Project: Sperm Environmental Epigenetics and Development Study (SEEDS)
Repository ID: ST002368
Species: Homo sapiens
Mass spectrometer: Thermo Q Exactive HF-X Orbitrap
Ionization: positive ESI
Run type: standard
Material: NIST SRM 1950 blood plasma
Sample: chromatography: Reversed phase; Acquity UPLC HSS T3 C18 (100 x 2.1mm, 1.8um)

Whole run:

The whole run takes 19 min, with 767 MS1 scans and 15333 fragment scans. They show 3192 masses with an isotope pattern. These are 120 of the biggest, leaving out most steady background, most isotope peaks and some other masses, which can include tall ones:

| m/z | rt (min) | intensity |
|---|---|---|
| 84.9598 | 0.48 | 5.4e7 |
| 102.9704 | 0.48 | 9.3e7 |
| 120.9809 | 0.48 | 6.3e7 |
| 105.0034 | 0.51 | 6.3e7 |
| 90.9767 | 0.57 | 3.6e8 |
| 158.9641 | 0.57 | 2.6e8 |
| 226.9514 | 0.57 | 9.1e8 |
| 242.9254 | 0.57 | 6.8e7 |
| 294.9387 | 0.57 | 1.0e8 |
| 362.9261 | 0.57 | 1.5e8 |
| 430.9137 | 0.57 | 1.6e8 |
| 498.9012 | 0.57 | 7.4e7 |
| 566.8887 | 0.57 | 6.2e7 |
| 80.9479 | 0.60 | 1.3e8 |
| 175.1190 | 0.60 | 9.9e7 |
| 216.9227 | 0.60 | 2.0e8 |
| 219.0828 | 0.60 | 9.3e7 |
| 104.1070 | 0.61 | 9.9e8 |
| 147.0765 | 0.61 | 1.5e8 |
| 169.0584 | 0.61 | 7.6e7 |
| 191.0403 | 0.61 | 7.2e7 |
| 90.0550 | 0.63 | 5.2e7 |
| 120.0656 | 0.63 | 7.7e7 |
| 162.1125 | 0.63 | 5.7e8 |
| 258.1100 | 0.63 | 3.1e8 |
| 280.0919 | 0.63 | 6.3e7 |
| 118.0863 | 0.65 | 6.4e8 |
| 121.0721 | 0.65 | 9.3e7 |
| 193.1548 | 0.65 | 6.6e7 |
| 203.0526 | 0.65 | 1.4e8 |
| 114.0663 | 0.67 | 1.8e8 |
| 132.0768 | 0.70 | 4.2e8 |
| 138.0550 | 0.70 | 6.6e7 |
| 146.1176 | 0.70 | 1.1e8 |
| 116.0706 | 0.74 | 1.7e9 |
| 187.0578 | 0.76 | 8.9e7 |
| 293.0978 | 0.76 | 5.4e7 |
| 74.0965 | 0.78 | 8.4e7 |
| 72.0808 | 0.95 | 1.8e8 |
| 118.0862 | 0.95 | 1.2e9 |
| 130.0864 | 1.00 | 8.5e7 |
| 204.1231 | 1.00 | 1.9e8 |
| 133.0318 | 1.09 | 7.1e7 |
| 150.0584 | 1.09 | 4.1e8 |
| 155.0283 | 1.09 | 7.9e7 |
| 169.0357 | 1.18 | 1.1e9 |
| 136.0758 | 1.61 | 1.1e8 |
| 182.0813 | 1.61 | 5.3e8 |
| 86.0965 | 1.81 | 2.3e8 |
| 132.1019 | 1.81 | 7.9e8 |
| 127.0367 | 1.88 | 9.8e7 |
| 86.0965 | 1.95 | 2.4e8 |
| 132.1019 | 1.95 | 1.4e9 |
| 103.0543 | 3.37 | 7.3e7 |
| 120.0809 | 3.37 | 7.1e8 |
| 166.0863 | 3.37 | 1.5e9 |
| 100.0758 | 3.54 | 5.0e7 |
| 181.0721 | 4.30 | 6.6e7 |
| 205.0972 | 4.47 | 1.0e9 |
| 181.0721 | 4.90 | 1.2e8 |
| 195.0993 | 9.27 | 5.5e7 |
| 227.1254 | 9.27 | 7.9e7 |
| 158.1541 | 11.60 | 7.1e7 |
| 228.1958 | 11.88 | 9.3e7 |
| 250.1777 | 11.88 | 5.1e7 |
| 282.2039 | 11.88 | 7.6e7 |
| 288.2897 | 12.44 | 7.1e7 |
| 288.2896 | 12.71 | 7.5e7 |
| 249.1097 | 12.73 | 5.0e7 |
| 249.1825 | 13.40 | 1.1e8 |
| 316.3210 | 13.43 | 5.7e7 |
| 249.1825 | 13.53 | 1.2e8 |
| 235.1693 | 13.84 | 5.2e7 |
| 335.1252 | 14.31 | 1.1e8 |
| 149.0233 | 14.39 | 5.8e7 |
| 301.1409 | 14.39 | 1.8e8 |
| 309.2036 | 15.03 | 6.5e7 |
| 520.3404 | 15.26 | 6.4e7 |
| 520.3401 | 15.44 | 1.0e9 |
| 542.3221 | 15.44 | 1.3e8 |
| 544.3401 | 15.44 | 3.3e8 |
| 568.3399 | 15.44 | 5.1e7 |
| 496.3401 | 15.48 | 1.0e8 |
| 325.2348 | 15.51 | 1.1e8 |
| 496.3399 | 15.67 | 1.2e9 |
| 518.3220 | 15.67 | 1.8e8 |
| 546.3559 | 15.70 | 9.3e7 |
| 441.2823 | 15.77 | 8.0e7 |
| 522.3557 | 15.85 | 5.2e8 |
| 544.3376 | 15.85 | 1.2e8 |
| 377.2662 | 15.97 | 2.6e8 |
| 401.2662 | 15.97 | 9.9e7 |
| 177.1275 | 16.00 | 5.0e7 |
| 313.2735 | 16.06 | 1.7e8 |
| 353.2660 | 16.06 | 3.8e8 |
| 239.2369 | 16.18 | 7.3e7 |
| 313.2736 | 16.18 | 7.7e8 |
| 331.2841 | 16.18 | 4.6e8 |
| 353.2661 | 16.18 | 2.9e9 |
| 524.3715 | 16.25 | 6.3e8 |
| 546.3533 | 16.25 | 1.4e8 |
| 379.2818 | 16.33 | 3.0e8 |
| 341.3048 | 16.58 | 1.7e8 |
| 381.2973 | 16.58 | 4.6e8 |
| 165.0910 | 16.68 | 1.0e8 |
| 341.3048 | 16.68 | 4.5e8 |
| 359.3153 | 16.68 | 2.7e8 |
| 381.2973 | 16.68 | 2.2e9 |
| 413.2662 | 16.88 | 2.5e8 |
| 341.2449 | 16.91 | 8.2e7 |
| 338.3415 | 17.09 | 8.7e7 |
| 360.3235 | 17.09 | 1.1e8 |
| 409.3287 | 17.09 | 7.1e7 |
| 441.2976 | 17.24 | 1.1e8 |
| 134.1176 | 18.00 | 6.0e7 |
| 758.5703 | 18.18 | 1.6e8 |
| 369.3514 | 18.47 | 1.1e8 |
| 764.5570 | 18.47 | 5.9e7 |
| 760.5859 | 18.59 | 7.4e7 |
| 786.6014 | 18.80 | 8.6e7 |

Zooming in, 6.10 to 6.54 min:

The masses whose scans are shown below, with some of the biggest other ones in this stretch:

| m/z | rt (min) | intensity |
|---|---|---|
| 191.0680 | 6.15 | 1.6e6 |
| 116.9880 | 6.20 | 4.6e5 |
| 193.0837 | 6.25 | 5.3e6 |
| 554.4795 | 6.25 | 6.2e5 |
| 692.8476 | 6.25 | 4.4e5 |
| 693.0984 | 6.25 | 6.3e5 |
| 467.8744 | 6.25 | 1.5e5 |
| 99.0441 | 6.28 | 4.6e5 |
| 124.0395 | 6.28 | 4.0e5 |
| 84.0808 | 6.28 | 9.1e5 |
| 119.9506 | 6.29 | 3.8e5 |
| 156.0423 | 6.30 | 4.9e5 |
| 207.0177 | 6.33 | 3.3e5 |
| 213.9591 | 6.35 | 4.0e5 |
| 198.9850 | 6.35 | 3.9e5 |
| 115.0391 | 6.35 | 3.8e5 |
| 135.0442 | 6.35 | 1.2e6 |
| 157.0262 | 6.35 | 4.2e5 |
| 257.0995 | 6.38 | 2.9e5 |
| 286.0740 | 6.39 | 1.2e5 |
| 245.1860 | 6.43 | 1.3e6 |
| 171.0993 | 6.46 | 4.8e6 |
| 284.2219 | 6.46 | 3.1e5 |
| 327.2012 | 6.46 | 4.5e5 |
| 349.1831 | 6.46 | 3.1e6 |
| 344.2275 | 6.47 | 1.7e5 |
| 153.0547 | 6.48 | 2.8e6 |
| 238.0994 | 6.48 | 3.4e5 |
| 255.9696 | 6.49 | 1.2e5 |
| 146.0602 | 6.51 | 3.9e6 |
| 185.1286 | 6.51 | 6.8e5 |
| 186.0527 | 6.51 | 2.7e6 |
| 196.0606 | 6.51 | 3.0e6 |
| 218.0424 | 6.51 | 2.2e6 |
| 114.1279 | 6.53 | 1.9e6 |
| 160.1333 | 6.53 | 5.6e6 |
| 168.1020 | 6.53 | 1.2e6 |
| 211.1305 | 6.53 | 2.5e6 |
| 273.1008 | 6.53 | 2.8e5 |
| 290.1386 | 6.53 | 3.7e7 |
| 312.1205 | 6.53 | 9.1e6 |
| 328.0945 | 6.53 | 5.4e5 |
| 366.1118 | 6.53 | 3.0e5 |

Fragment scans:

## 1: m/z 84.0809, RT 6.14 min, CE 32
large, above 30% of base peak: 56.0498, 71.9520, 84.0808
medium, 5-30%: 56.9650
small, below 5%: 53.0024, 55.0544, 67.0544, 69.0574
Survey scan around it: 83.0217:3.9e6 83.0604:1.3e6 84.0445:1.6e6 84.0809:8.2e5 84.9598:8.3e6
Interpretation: Ion formula C5H10N+; adduct and structure open. The spectrum may be mixed.

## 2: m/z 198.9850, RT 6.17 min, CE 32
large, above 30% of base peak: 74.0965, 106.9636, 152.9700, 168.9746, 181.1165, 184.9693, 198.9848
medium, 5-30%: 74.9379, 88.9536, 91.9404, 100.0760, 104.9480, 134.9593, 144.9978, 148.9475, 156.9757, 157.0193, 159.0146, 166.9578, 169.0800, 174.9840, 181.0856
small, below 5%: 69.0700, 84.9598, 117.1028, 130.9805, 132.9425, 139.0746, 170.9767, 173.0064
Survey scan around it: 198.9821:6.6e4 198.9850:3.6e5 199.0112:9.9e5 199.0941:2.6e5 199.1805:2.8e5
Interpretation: Reads as inorganic or metal-containing ion. (p = 0.80) The spectrum may be mixed.

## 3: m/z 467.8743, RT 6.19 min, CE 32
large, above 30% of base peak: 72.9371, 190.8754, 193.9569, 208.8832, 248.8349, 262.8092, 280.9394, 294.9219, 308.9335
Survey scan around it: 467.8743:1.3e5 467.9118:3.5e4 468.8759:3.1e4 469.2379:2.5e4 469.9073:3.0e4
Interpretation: Reads as inorganic or metal-containing ion. (p = 0.80)

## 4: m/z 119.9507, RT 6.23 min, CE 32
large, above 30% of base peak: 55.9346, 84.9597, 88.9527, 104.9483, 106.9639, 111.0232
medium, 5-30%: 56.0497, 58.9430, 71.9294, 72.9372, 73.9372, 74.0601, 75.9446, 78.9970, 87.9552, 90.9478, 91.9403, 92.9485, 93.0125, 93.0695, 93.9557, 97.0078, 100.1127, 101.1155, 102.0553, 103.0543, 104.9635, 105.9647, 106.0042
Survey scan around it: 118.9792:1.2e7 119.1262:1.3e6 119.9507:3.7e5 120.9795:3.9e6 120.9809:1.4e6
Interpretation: Reads as inorganic or metal-containing ion. (p = 0.80) The spectrum may be mixed.

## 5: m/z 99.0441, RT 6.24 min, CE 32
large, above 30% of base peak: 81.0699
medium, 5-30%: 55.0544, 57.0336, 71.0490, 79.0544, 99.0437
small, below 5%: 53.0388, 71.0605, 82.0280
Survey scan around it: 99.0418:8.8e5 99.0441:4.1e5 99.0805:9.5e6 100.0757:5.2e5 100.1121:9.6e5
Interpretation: Likely formula C5H6O2 ([M+H]+, ion C5H7O2+). The spectrum may be mixed.

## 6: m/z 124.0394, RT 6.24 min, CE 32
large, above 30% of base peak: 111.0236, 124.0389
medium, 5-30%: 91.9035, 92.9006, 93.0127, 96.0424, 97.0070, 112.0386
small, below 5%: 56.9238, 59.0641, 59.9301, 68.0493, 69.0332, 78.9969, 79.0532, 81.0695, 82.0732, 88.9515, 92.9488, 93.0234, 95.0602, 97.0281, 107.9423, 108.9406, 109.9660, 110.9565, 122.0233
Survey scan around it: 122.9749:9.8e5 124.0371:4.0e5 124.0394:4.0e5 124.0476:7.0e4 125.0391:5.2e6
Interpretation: Best ion formula, uncertain: C6H6NO2+. The call may need more than this one scan. The spectrum may be mixed.

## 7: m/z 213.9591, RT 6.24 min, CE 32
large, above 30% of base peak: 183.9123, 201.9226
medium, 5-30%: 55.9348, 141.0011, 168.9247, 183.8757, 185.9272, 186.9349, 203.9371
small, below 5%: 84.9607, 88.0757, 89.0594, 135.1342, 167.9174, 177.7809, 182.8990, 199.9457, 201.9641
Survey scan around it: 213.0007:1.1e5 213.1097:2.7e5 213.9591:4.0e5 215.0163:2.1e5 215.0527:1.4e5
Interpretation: Reads as inorganic or metal-containing ion. (p = 0.80)

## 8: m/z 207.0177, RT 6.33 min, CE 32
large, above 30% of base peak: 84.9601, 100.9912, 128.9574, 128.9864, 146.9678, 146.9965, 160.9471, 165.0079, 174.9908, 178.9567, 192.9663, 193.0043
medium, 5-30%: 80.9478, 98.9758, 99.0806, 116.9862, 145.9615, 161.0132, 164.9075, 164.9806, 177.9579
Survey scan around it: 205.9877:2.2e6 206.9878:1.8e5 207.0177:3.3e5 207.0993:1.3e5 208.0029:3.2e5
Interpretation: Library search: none. No confident formula. Mass differences fit CH4O to 174.9908, C2H2O to 165.0079, C2H4O2 to 146.9965. The spectrum may be mixed.

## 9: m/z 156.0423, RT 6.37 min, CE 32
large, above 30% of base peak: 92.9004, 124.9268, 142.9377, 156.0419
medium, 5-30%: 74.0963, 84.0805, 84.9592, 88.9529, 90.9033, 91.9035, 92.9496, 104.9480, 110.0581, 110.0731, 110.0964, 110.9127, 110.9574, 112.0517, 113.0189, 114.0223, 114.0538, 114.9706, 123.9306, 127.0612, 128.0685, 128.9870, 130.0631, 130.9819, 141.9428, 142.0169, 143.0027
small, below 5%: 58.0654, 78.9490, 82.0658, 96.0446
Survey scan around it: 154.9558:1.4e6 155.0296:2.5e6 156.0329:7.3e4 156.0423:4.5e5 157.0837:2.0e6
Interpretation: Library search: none. No confident formula. By mass alone: 58.0654 C3H8N+. The spectrum may be mixed.

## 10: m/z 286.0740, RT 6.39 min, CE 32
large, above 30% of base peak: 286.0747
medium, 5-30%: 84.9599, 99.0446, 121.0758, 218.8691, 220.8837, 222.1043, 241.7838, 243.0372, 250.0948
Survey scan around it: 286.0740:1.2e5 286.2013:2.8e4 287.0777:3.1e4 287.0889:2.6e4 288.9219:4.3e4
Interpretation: Best ion formula, uncertain: C15H13ClN3O+.

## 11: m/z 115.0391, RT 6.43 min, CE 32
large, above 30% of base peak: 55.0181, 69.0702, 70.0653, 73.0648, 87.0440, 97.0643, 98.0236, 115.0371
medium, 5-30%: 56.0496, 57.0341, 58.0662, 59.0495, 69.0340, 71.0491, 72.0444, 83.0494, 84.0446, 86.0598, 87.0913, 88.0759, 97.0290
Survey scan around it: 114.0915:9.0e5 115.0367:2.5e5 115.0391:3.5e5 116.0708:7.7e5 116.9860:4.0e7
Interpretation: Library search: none. No confident formula. Mass differences fit CO to 87.0440, C2H4O2 to 55.0181. By mass alone: 97.0290 C5H5O2+, 87.0440 C4H7O2+, 83.0494 C5H7O+, 71.0491 C4H7O+, 69.0340 C4H5O+, 59.0495 C3H7O+, 57.0341 C3H5O+, 55.0181 C3H3O+. The spectrum may be mixed.

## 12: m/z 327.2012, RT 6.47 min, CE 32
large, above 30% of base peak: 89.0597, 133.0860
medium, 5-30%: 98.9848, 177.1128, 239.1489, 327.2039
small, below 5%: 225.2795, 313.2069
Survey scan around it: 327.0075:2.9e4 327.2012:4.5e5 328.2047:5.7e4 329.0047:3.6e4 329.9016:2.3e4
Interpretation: Ion formula C14H31O8+; adduct and structure open. (p = 1.00). Class: Organooxygen compounds.
Fragment ions:
  m/z 89.0597 C4H9O2+
  m/z 133.0860 C6H13O3+ loss of C8H18O5
  m/z 177.1128 C8H17O4+ loss of C6H14O4
  m/z 239.1489 C10H23O6+ loss of C4H8O2
  m/z 327.2039 precursor

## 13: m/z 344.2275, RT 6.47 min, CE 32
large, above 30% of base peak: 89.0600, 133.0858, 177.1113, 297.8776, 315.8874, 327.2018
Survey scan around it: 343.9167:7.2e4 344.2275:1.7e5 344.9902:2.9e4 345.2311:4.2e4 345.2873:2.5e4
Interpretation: [M+NH4]+ of C14H30O8: heptaethylene glycol, OCCOCCOCCOCCOCCOCCOCCO. (p = 0.92).
Fragment ions:
  m/z 89.0600 C4H9O2+
  m/z 133.0858 C6H13O3+
  m/z 177.1113 C8H17O4+
  m/z 327.2018 C14H31O8+ loss of NH3
Structure candidates for C14H30O8 [M+NH4]+, most likely first:
  heptaethylene glycol, OCCOCCOCCOCCOCCOCCOCCO 0.92
  none of these 0.08

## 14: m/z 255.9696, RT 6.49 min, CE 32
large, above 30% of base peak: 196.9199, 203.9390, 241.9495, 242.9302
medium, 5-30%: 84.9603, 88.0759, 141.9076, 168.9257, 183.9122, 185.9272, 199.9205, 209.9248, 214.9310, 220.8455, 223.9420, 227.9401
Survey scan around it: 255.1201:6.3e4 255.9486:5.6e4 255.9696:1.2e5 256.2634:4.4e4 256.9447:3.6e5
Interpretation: Reads as inorganic or metal-containing ion. (p = 0.80) The spectrum may be mixed.

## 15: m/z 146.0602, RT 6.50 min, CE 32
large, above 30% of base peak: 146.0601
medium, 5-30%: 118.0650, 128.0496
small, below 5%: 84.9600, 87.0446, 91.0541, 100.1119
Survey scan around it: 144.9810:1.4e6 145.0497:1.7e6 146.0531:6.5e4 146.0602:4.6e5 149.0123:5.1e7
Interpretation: Ion formula C9H8NO+; adduct and structure open. (p = 1.00).
Fragment ions:
  m/z 91.0541 C7H7+ loss of C2HNO
  m/z 118.0650 C8H8N+ loss of CO
  m/z 128.0496 C9H6N+ loss of H2O
  m/z 146.0601 precursor

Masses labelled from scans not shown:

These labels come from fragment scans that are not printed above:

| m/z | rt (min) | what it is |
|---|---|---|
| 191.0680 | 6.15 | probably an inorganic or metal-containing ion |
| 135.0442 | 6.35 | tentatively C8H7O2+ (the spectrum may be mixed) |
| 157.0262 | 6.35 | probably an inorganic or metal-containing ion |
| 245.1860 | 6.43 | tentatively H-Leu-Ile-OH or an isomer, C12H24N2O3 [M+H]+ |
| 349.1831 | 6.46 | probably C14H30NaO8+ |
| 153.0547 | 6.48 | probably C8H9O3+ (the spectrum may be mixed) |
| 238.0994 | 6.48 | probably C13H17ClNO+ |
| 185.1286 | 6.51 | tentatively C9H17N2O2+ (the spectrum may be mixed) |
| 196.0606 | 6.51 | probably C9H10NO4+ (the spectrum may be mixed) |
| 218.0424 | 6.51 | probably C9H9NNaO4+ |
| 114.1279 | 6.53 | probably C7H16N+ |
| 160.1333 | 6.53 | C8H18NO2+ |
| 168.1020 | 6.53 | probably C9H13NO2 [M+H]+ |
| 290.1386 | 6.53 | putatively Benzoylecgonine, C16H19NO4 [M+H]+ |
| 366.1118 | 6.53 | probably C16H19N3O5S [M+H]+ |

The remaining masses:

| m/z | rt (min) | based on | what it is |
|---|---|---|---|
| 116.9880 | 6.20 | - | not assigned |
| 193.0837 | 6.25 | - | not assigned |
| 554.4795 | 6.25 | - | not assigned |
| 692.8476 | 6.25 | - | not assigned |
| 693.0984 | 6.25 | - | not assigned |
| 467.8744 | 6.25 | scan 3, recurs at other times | probably an inorganic or metal-containing ion (perhaps background, or a peak's tail) |
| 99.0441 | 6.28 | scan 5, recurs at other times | probably C5H6O2 [M+H]+ (the spectrum may be mixed) (perhaps background, or a peak's tail) |
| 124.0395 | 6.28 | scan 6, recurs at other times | tentatively C6H6NO2+ (the spectrum may be mixed) (perhaps background, or a peak's tail) |
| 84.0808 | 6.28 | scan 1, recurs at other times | probably C5H10N+ (the spectrum may be mixed) (perhaps background, or a peak's tail) |
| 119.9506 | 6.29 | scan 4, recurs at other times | probably an inorganic or metal-containing ion (perhaps background, or a peak's tail) |
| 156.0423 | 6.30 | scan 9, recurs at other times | not assigned (perhaps background, or a peak's tail) |
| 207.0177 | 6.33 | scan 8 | not assigned |
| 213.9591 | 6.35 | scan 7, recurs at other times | probably an inorganic or metal-containing ion (perhaps background, or a peak's tail) |
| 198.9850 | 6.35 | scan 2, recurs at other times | probably an inorganic or metal-containing ion (perhaps background, or a peak's tail) |
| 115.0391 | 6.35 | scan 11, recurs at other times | not assigned (perhaps background, or a peak's tail) |
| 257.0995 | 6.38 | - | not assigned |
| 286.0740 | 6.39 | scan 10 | tentatively C15H13ClN3O+ |
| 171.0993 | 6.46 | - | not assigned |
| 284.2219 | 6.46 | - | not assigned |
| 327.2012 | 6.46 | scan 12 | C14H31O8+ |
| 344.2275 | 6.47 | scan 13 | heptaethylene glycol, C14H30O8 [M+NH4]+, usually a lab contaminant |
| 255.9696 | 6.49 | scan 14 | probably an inorganic or metal-containing ion |
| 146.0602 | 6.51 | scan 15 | C9H8NO+ |
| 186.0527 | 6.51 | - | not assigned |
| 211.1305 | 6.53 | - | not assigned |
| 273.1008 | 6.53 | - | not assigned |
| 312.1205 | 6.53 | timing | probably [M+Na]+ of the molecule that gives 290.1386 (putatively Benzoylecgonine) |
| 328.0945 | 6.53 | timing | probably [M+K]+ of the molecule that gives 290.1386 (putatively Benzoylecgonine) |

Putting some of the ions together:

- At 6.53 min, 3 masses probably come from one molecule, putatively Benzoylecgonine (C16H19NO4): 290.1386 [M+H]+, 312.1205 [M+Na]+ and 328.0945 [M+K]+.